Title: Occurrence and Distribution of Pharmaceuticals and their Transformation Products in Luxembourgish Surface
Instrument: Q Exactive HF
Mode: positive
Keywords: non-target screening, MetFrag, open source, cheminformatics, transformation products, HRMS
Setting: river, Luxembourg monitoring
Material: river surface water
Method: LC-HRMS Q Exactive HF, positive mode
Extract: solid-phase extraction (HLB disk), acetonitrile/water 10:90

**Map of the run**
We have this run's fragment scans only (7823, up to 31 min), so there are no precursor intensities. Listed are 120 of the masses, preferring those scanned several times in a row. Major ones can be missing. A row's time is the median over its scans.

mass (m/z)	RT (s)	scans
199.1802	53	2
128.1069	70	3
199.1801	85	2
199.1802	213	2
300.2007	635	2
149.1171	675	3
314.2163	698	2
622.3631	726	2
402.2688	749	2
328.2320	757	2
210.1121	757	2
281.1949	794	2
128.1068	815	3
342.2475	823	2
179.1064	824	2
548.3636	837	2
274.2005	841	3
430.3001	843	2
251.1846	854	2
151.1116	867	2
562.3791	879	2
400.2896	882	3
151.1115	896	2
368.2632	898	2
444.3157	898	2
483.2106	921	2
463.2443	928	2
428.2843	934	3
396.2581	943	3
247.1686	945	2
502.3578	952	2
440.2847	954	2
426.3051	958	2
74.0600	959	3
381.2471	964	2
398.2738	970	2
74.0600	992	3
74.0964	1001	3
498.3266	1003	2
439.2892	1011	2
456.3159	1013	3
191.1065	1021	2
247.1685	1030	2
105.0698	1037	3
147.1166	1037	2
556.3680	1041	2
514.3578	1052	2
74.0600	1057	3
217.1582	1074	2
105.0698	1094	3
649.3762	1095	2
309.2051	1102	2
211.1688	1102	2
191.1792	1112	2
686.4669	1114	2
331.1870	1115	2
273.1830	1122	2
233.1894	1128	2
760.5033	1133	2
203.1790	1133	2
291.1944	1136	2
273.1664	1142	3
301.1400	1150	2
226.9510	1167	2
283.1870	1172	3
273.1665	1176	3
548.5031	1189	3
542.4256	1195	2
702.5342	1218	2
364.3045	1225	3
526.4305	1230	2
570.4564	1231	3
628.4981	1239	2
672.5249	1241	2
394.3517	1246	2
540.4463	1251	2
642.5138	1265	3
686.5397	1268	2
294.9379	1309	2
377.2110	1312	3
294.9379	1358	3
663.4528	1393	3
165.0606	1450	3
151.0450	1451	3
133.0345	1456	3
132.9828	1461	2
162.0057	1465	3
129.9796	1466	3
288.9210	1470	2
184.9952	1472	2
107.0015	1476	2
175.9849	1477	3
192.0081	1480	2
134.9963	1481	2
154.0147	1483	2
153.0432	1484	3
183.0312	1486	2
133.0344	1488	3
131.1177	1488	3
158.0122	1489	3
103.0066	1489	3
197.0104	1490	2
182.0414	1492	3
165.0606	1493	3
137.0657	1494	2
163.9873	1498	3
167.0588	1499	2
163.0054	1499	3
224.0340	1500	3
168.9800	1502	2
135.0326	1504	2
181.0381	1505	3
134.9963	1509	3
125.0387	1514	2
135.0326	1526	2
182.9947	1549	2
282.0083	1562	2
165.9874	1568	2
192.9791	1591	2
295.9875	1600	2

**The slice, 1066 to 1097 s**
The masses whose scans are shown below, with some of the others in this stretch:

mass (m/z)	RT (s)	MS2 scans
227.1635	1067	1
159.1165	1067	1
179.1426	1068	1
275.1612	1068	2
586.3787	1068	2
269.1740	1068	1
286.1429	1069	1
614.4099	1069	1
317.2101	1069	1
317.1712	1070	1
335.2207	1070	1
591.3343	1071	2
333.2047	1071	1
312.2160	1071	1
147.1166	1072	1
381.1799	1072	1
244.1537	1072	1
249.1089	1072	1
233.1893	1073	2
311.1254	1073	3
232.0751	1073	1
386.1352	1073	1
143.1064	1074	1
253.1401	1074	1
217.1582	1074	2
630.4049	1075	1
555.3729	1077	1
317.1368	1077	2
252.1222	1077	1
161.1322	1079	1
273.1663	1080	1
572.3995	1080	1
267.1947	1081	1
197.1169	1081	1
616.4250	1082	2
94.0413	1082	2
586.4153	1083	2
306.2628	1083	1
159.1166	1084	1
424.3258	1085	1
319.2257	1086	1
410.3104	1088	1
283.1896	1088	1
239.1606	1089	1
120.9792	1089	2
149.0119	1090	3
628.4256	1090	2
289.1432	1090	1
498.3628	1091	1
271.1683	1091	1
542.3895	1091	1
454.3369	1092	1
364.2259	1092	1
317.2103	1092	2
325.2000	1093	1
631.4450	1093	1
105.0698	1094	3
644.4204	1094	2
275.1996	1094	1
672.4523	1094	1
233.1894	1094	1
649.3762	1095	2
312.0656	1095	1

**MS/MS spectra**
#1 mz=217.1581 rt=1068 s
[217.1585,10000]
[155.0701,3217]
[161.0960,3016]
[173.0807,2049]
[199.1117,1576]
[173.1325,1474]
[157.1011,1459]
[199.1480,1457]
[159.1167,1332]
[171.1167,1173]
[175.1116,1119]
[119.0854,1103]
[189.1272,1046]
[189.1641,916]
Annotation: Composition C15H21O+; not identified further.
Assigned peaks: 119.0854 C9H11+ (loss of C6H10O); 157.1011 C12H13+ (loss of C3H8O); 159.1167 C12H15+ (loss of C3H6O); 161.0960 C11H13O+ (loss of C4H8); 171.1167 C13H15+ (loss of C2H6O); 173.1325 C13H17+ (loss of C2H4O); 175.1116 C12H15O+ (loss of C3H6); 189.1272 C13H17O+ (loss of C2H4); 189.1641 C14H21+ (loss of CO); 199.1480 C15H19+ (loss of H2O); 217.1585 C15H21O+ precursor

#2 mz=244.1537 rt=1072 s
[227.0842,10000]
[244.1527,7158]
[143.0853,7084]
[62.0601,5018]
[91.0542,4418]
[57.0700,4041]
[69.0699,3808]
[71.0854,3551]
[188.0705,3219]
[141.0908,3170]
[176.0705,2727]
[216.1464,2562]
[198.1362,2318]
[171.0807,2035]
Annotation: Tentative composition C12H22NO4+. This scan alone may not settle the call.
Assigned peaks: 57.0700 C4H9+ (loss of C8H13NO4); 69.0699 C5H9+ (loss of C7H13NO4); 71.0854 C5H11+ (loss of C7H11NO4); 91.0542 C7H7+; 141.0908 C8H13O2+ (loss of C4H9NO2); 143.0853 C11H11+; 244.1527 C12H22NO4+ precursor

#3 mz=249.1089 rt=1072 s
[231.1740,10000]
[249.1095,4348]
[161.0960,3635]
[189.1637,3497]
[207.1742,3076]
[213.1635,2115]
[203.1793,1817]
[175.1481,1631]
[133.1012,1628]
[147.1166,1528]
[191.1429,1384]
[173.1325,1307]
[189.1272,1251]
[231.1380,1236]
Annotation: Tentative composition C12H18NaO4+. Another ion of the same compound would help confirm this.

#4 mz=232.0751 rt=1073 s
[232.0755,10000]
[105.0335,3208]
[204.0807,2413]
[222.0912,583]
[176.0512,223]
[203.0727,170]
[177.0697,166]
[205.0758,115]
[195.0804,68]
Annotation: [M+H-H2O]+ of C16H11NO2, probably 2-Cyano-3,3-diphenylacrylic acid, N#CC(C(=O)O)=C(c1ccccc1)c1ccccc1.
Assigned peaks: 105.0335 C7H5O+ (loss of C9H5N); 177.0697 C14H9+ (loss of C2HNO); 204.0807 C15H10N+ (loss of CO); 232.0755 C16H10NO+ precursor
Possible structures for C16H11NO2 [M+H-H2O]+ (probability): 2-Cyano-3,3-diphenylacrylic acid, N#CC(C(=O)O)=C(c1ccccc1)c1ccccc1: 0.80; other: 0.20

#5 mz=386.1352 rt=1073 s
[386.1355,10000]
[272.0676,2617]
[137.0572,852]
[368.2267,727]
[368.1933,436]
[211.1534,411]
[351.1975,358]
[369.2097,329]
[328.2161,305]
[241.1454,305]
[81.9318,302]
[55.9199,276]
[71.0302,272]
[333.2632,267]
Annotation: Ion C22H21NNaO4+, likely [M+Na]+ of C22H21NO4; structure open. Another ion of the same compound would help confirm this.
Assigned peaks: 137.0572 C6H10NaO2+; 241.1454 C16H19NO+•; 272.0676 C16H11NNaO2+ (loss of C6H10O2); 386.1355 C22H21NNaO4+ precursor

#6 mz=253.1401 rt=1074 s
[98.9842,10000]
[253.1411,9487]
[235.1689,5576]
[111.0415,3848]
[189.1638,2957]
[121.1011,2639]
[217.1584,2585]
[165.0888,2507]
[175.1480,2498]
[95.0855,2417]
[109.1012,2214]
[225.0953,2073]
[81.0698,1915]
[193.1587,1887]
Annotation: Ion C12H22NaO4+, likely [M+Na]+ of C12H22O4; structure open. This scan alone may not settle the call.
Assigned peaks: 81.0698 C6H9+ (loss of C6H13NaO4); 95.0855 C7H11+ (loss of C5H11NaO4); 109.1012 C8H13+ (loss of C4H9NaO4); 111.0415 C4H8NaO2+ (loss of C8H14O2); 121.1011 C9H13+; 165.0888 C8H14NaO2+ (loss of C4H8O2); 253.1411 C12H22NaO4+ precursor
Possible structures for C12H22O4 [M+Na]+ (probability): 3-butanoyloxyoctanoic acid, CCCCCC(CC(=O)O)OC(=O)CCC: 0.10; other: 0.90

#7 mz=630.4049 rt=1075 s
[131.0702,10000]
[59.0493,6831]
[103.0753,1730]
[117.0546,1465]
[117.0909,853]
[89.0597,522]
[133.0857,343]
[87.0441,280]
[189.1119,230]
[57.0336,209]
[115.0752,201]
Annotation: Ion C29H60NO13+, likely [M+NH4]+ of C29H56O13; structure open.
Assigned peaks: 59.0493 C3H7O+; 89.0597 C4H9O2+; 103.0753 C5H11O2+; 117.0546 C5H9O3+; 117.0909 C6H13O2+; 131.0702 C6H11O3+

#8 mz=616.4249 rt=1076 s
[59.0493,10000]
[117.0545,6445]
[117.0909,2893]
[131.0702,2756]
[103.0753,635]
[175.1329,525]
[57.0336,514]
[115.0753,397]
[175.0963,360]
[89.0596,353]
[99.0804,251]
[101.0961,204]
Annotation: Ion C29H62NO12+, likely [M+NH4]+ of C29H58O12; structure open.
Assigned peaks: 57.0336 C3H5O+; 59.0493 C3H7O+; 103.0753 C5H11O2+; 117.0545 C5H9O3+; 117.0909 C6H13O2+; 131.0702 C6H11O3+; 175.1329 C9H19O3+
Possible structures for C29H58O12 [M+NH4]+ (probability): CC(O)COC(C)COC(C)COC(C)COC(C)COC(C)COC(C)COC(C)COC(C)COCC(=O)O (in silico): 0.14; CC(CO)OCC(C)OCC(C)OCC(C)OCC(C)OCC(C)OCC(C)OCC(C)OCC(C)OCC(=O)O (in silico): 0.04; other: 0.82

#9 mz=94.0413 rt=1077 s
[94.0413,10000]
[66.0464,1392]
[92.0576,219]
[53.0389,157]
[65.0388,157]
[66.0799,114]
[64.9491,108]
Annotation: Mass differences fit CO to 66.0464. Low-mass fragments fit 65.0388 C5H5+, 53.0389 C4H5+. No formula scored well. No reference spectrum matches.

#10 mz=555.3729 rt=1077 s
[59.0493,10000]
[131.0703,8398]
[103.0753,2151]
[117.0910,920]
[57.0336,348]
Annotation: Tentative composition C27H55O11+. Another ion of the same compound would help confirm this.
Assigned peaks: 59.0493 C3H7O+; 103.0753 C5H11O2+; 117.0910 C6H13O2+; 131.0703 C6H11O3+

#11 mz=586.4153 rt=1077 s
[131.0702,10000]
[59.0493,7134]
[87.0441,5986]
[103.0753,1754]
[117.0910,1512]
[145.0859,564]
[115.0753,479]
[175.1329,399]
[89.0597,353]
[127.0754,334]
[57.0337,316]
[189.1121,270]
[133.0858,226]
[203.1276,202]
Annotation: Tentative composition C28H60NO11+.
Assigned peaks: 59.0493 C3H7O+; 87.0441 C4H7O2+; 103.0753 C5H11O2+; 115.0753 C6H11O2+; 117.0910 C6H13O2+; 131.0702 C6H11O3+; 145.0859 C7H13O3+

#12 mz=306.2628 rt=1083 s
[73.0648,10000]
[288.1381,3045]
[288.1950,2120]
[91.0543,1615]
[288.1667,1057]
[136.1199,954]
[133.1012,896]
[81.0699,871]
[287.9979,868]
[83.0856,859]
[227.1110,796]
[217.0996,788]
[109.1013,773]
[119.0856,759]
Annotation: Tentative composition C16H36NO4+. This scan alone may not settle the call.
Assigned peaks: 73.0648 C4H9O+; 81.0699 C6H9+; 83.0856 C6H11+; 91.0543 C7H7+; 109.1013 C8H13+; 119.0856 C9H11+; 133.1012 C10H13+

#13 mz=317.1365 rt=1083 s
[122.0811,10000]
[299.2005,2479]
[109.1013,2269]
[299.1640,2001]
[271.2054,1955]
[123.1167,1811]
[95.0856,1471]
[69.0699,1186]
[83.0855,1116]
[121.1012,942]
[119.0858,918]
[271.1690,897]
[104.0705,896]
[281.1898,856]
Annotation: Tentative composition C16H22NaO5+. Another ion of the same compound would help confirm this.

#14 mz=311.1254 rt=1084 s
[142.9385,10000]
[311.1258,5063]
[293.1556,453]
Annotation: Tentative composition C17H20NaO4+. Another ion of the same compound would help confirm this. Much of the strong signal is not assigned to this ion.

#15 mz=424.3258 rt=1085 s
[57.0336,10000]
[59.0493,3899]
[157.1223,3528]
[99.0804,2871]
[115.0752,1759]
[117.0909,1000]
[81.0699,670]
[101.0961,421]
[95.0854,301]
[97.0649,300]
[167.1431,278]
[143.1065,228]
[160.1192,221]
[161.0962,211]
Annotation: [M+NH4]+ of C21H42O7; best candidate, uncertain: C=CCOCC(C)OCC(C)OCC(C)OCC(C)OCC(C)OCC(C)O.
Assigned peaks: 57.0336 C3H5O+; 59.0493 C3H7O+; 81.0699 C6H9+; 99.0804 C6H11O+; 101.0961 C6H13O+; 115.0752 C6H11O2+; 117.0909 C6H13O2+; 157.1223 C9H17O2+
Possible structures for C21H42O7 [M+NH4]+ (probability): C=CCOCC(C)OCC(C)OCC(C)OCC(C)OCC(C)OCC(C)O: 0.61; C=CCOC(C)COC(C)COC(C)COC(C)COC(C)COC(C)CO (in silico): 0.03; other: 0.36

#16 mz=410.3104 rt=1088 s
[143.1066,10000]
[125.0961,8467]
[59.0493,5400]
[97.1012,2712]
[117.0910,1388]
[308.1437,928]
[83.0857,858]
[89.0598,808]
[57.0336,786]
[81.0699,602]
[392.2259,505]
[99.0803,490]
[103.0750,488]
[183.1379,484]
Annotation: Low-mass fragments fit 97.1012 C7H13+, 89.0598 C4H9O2+, 83.0857 C6H11+, 81.0699 C6H9+, 59.0493 C3H7O+, 57.0336 C3H5O+. Tentative formulas, best first: C20H44NO7+ 0.50. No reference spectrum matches.

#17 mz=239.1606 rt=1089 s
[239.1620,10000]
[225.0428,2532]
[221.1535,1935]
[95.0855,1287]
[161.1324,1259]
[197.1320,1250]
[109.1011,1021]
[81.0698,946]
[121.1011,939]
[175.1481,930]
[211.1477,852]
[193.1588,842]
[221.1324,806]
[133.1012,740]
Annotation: Tentative composition C12H24NaO3+. This spectrum alone may not be enough to confirm it.

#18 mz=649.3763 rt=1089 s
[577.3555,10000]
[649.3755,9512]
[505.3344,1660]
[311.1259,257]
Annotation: Tentative composition C30H58NaO13+.

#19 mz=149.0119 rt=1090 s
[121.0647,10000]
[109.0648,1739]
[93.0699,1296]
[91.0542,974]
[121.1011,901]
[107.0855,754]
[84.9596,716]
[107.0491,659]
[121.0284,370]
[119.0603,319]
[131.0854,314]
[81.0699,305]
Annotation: No formula scored well. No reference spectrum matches.

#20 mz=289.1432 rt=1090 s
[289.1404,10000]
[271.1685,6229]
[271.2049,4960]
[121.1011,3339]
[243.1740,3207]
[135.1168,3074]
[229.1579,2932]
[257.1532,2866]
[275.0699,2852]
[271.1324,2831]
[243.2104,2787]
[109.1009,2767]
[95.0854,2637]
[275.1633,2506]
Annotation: Composition C17H21O4+; not identified further. This scan alone may not settle the call.
Assigned peaks: 95.0854 C7H11+ (loss of C10H10O4); 109.1009 C8H13+ (loss of C9H8O4); 121.1011 C9H13+ (loss of C8H8O4); 135.1168 C10H15+ (loss of C7H6O4); 271.1324 C17H19O3+ (loss of H2O); 289.1404 C17H21O4+ precursor

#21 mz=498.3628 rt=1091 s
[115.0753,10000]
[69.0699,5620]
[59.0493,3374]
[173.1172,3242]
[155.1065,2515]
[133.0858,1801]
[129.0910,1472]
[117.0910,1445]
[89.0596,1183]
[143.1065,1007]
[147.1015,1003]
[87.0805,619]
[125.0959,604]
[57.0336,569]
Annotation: Tentative composition C24H52NO9+. This spectrum alone may not be enough to confirm it.
Assigned peaks: 57.0336 C3H5O+; 59.0493 C3H7O+; 69.0699 C5H9+; 87.0805 C5H11O+; 89.0596 C4H9O2+; 115.0753 C6H11O2+; 117.0910 C6H13O2+; 125.0959 C8H13O+; 129.0910 C7H13O2+; 133.0858 C6H13O3+; 143.1065 C8H15O2+; 147.1015 C7H15O3+; 155.1065 C9H15O2+; 173.1172 C9H17O3+

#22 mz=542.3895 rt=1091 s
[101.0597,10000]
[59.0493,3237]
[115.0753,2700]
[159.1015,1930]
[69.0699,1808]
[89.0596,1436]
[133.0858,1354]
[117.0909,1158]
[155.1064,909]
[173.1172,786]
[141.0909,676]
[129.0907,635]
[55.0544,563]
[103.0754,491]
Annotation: Tentative composition C26H56NO10+.
Assigned peaks: 55.0544 C4H7+; 59.0493 C3H7O+; 69.0699 C5H9+; 89.0596 C4H9O2+; 101.0597 C5H9O2+; 103.0754 C5H11O2+; 115.0753 C6H11O2+; 117.0909 C6H13O2+; 129.0907 C7H13O2+; 133.0858 C6H13O3+; 141.0909 C8H13O2+; 155.1064 C9H15O2+; 159.1015 C8H15O3+; 173.1172 C9H17O3+

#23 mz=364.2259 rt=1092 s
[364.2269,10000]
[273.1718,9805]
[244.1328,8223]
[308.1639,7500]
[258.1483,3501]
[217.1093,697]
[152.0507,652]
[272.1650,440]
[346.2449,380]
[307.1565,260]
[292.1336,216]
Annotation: Ion C24H30NO2+, likely [M+H]+ of C24H29NO2; structure open.
Assigned peaks: 244.1328 C15H18NO2+ (loss of C9H12); 258.1483 C16H20NO2+ (loss of C8H10); 272.1650 C17H22NO2+ (loss of C7H8); 273.1718 C17H23NO2+•; 308.1639 C20H22NO2+ (loss of C4H8); 364.2269 C24H30NO2+ precursor

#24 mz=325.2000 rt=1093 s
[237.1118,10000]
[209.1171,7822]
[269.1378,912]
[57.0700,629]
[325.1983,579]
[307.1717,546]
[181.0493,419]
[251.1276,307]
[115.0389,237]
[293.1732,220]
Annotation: Ion C18H29O5+, likely [M+H]+ of C18H28O5; structure open.
Assigned peaks: 57.0700 C4H9+; 181.0493 C9H9O4+ (loss of C9H20O); 209.1171 C12H17O3+ (loss of C6H12O2); 237.1118 C13H17O4+ (loss of C5H12O); 269.1378 C14H21O5+ (loss of C4H8); 325.1983 C18H29O5+ precursor

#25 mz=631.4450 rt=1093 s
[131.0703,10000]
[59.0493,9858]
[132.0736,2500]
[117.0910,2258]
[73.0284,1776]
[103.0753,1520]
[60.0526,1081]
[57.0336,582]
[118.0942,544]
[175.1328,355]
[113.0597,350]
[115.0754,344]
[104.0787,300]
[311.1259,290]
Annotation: Ion C30H64NO12+, likely [M+NH4]+ of C30H60O12; structure open. The selected precursor is its M+1 isotope peak.

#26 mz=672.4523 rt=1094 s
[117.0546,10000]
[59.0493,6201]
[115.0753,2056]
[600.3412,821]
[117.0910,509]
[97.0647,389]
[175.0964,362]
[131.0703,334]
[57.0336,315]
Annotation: Tentative formulas, best first: C32H66NO13+ 0.52. If right, neutral C32H62O13, [M+NH4]+. Under C32H66NO13+: fragments: 117.0910 C6H13O2+, 117.0546 C5H9O3+, 115.0753 C6H11O2+, 59.0493 C3H7O+. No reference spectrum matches.

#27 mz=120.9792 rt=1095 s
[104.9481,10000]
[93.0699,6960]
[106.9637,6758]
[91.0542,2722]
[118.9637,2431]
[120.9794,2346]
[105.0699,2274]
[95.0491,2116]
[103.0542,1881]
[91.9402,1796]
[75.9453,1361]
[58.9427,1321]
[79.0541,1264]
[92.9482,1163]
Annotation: Probably not a sample metabolite as such: nickel adduct ion, NiC2H7O2+.

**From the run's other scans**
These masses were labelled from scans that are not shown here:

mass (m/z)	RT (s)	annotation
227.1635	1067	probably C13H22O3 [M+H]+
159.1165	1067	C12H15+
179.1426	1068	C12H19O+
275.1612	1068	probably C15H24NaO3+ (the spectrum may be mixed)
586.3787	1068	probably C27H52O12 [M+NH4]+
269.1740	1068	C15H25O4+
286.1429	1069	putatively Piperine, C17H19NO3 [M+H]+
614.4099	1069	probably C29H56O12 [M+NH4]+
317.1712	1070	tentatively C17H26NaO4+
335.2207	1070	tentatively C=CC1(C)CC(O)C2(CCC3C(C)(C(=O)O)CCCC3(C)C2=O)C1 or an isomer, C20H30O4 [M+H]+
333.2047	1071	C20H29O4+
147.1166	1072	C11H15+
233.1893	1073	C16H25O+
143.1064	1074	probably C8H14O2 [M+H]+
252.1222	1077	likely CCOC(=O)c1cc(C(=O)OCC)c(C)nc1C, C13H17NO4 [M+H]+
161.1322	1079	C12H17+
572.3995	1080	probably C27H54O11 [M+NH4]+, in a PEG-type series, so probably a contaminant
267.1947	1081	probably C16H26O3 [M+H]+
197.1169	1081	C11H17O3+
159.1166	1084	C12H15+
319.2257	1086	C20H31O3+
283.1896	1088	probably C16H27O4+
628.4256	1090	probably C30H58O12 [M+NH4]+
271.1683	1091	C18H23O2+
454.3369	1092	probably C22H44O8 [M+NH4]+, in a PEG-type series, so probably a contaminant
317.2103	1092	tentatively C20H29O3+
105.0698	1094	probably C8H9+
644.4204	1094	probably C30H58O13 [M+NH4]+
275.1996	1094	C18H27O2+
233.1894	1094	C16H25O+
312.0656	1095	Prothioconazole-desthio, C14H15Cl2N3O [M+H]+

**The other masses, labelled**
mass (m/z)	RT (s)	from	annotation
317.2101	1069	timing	probably [M+H-H2O]+ of the molecule that gives 335.2207 (C20H30O4)
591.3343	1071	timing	probably [M+Na]+ of the molecule that gives 586.3787 (C27H52O12)
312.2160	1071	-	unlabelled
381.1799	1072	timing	probably [M+NH4]+ of the molecule that gives 386.1352 (C22H21NO4)
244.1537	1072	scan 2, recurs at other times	tentatively C12H22NO4+ (perhaps background, or a peak's tail)
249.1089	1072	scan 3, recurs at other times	tentatively C12H18NaO4+ (perhaps background, or a peak's tail)
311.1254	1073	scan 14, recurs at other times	tentatively C17H20NaO4+ (the spectrum may be mixed) (perhaps background, or a peak's tail)
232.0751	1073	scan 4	likely 2-Cyano-3,3-diphenylacrylic acid, C16H11NO2 [M+H-H2O]+
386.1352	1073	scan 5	probably C22H21NO4 [M+Na]+
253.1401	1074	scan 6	probably C12H22O4 [M+Na]+
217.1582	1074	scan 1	C15H21O+
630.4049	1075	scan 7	probably C29H56O13 [M+NH4]+
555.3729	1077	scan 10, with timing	probably [M+H]+ of the molecule that gives 572.3995 (C27H54O11), in a PEG-type series, so probably a contaminant
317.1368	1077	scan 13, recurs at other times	tentatively C16H22NaO5+ (perhaps background, or a peak's tail)
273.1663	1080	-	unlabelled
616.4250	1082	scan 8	probably C29H58O12 [M+NH4]+, in a PEG-type series, so probably a contaminant
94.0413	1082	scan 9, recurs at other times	unlabelled (perhaps background, or a peak's tail)
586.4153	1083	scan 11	tentatively C28H60NO11+, in a PEG-type series, so probably a contaminant
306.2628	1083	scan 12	tentatively C16H36NO4+
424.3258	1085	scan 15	tentatively C=CCOCC(C)OCC(C)OCC(C)OCC(C)OCC(C)OCC(C)O, C21H42O7 [M+NH4]+, usually a lab contaminant
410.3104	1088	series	probably a PEG-type polymer or detergent, in a series with steps of C2H4O
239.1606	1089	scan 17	tentatively C12H24NaO3+
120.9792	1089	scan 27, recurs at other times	probably a nickel adduct ion (perhaps background, or a peak's tail)
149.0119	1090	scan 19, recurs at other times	unlabelled (perhaps background, or a peak's tail)
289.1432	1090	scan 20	probably C17H21O4+
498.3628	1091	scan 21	tentatively C24H52NO9+, in a PEG-type series, so probably a contaminant
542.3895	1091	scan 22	tentatively C26H56NO10+, in a PEG-type series, so probably a contaminant
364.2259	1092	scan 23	probably C24H29NO2 [M+H]+
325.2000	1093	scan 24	probably C18H28O5 [M+H]+
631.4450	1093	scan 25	perhaps an isotope peak of C30H64NO12+
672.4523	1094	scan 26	unlabelled
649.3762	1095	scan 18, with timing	probably [M+Na]+ of the molecule that gives 644.4204 (C30H58O13)

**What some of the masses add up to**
- At 1068 s, 2 masses probably come from one molecule, C27H52O12: 586.3787 [M+NH4]+ and 591.3343 [M+Na]+.
- At 1070 s, 2 masses probably come from one molecule, tentatively C=CC1(C)CC(O)C2(CCC3C(C)(C(=O)O)CCCC3(C)C2=O)C1 or an isomer (C20H30O4): 335.2207 [M+H]+ and 317.2101 [M+H-H2O]+.
- At 1073 s, 2 masses probably come from one molecule, C22H21NO4: 386.1352 [M+Na]+ and 381.1799 [M+NH4]+.
- At 1080 s, 2 masses probably come from one molecule, C27H54O11, in a PEG-type series, so probably a contaminant: 572.3995 [M+NH4]+ and 555.3729 [M+H]+.
- At 1094 s, 2 masses probably come from one molecule, C30H58O13: 644.4204 [M+NH4]+ and 649.3762 [M+Na]+.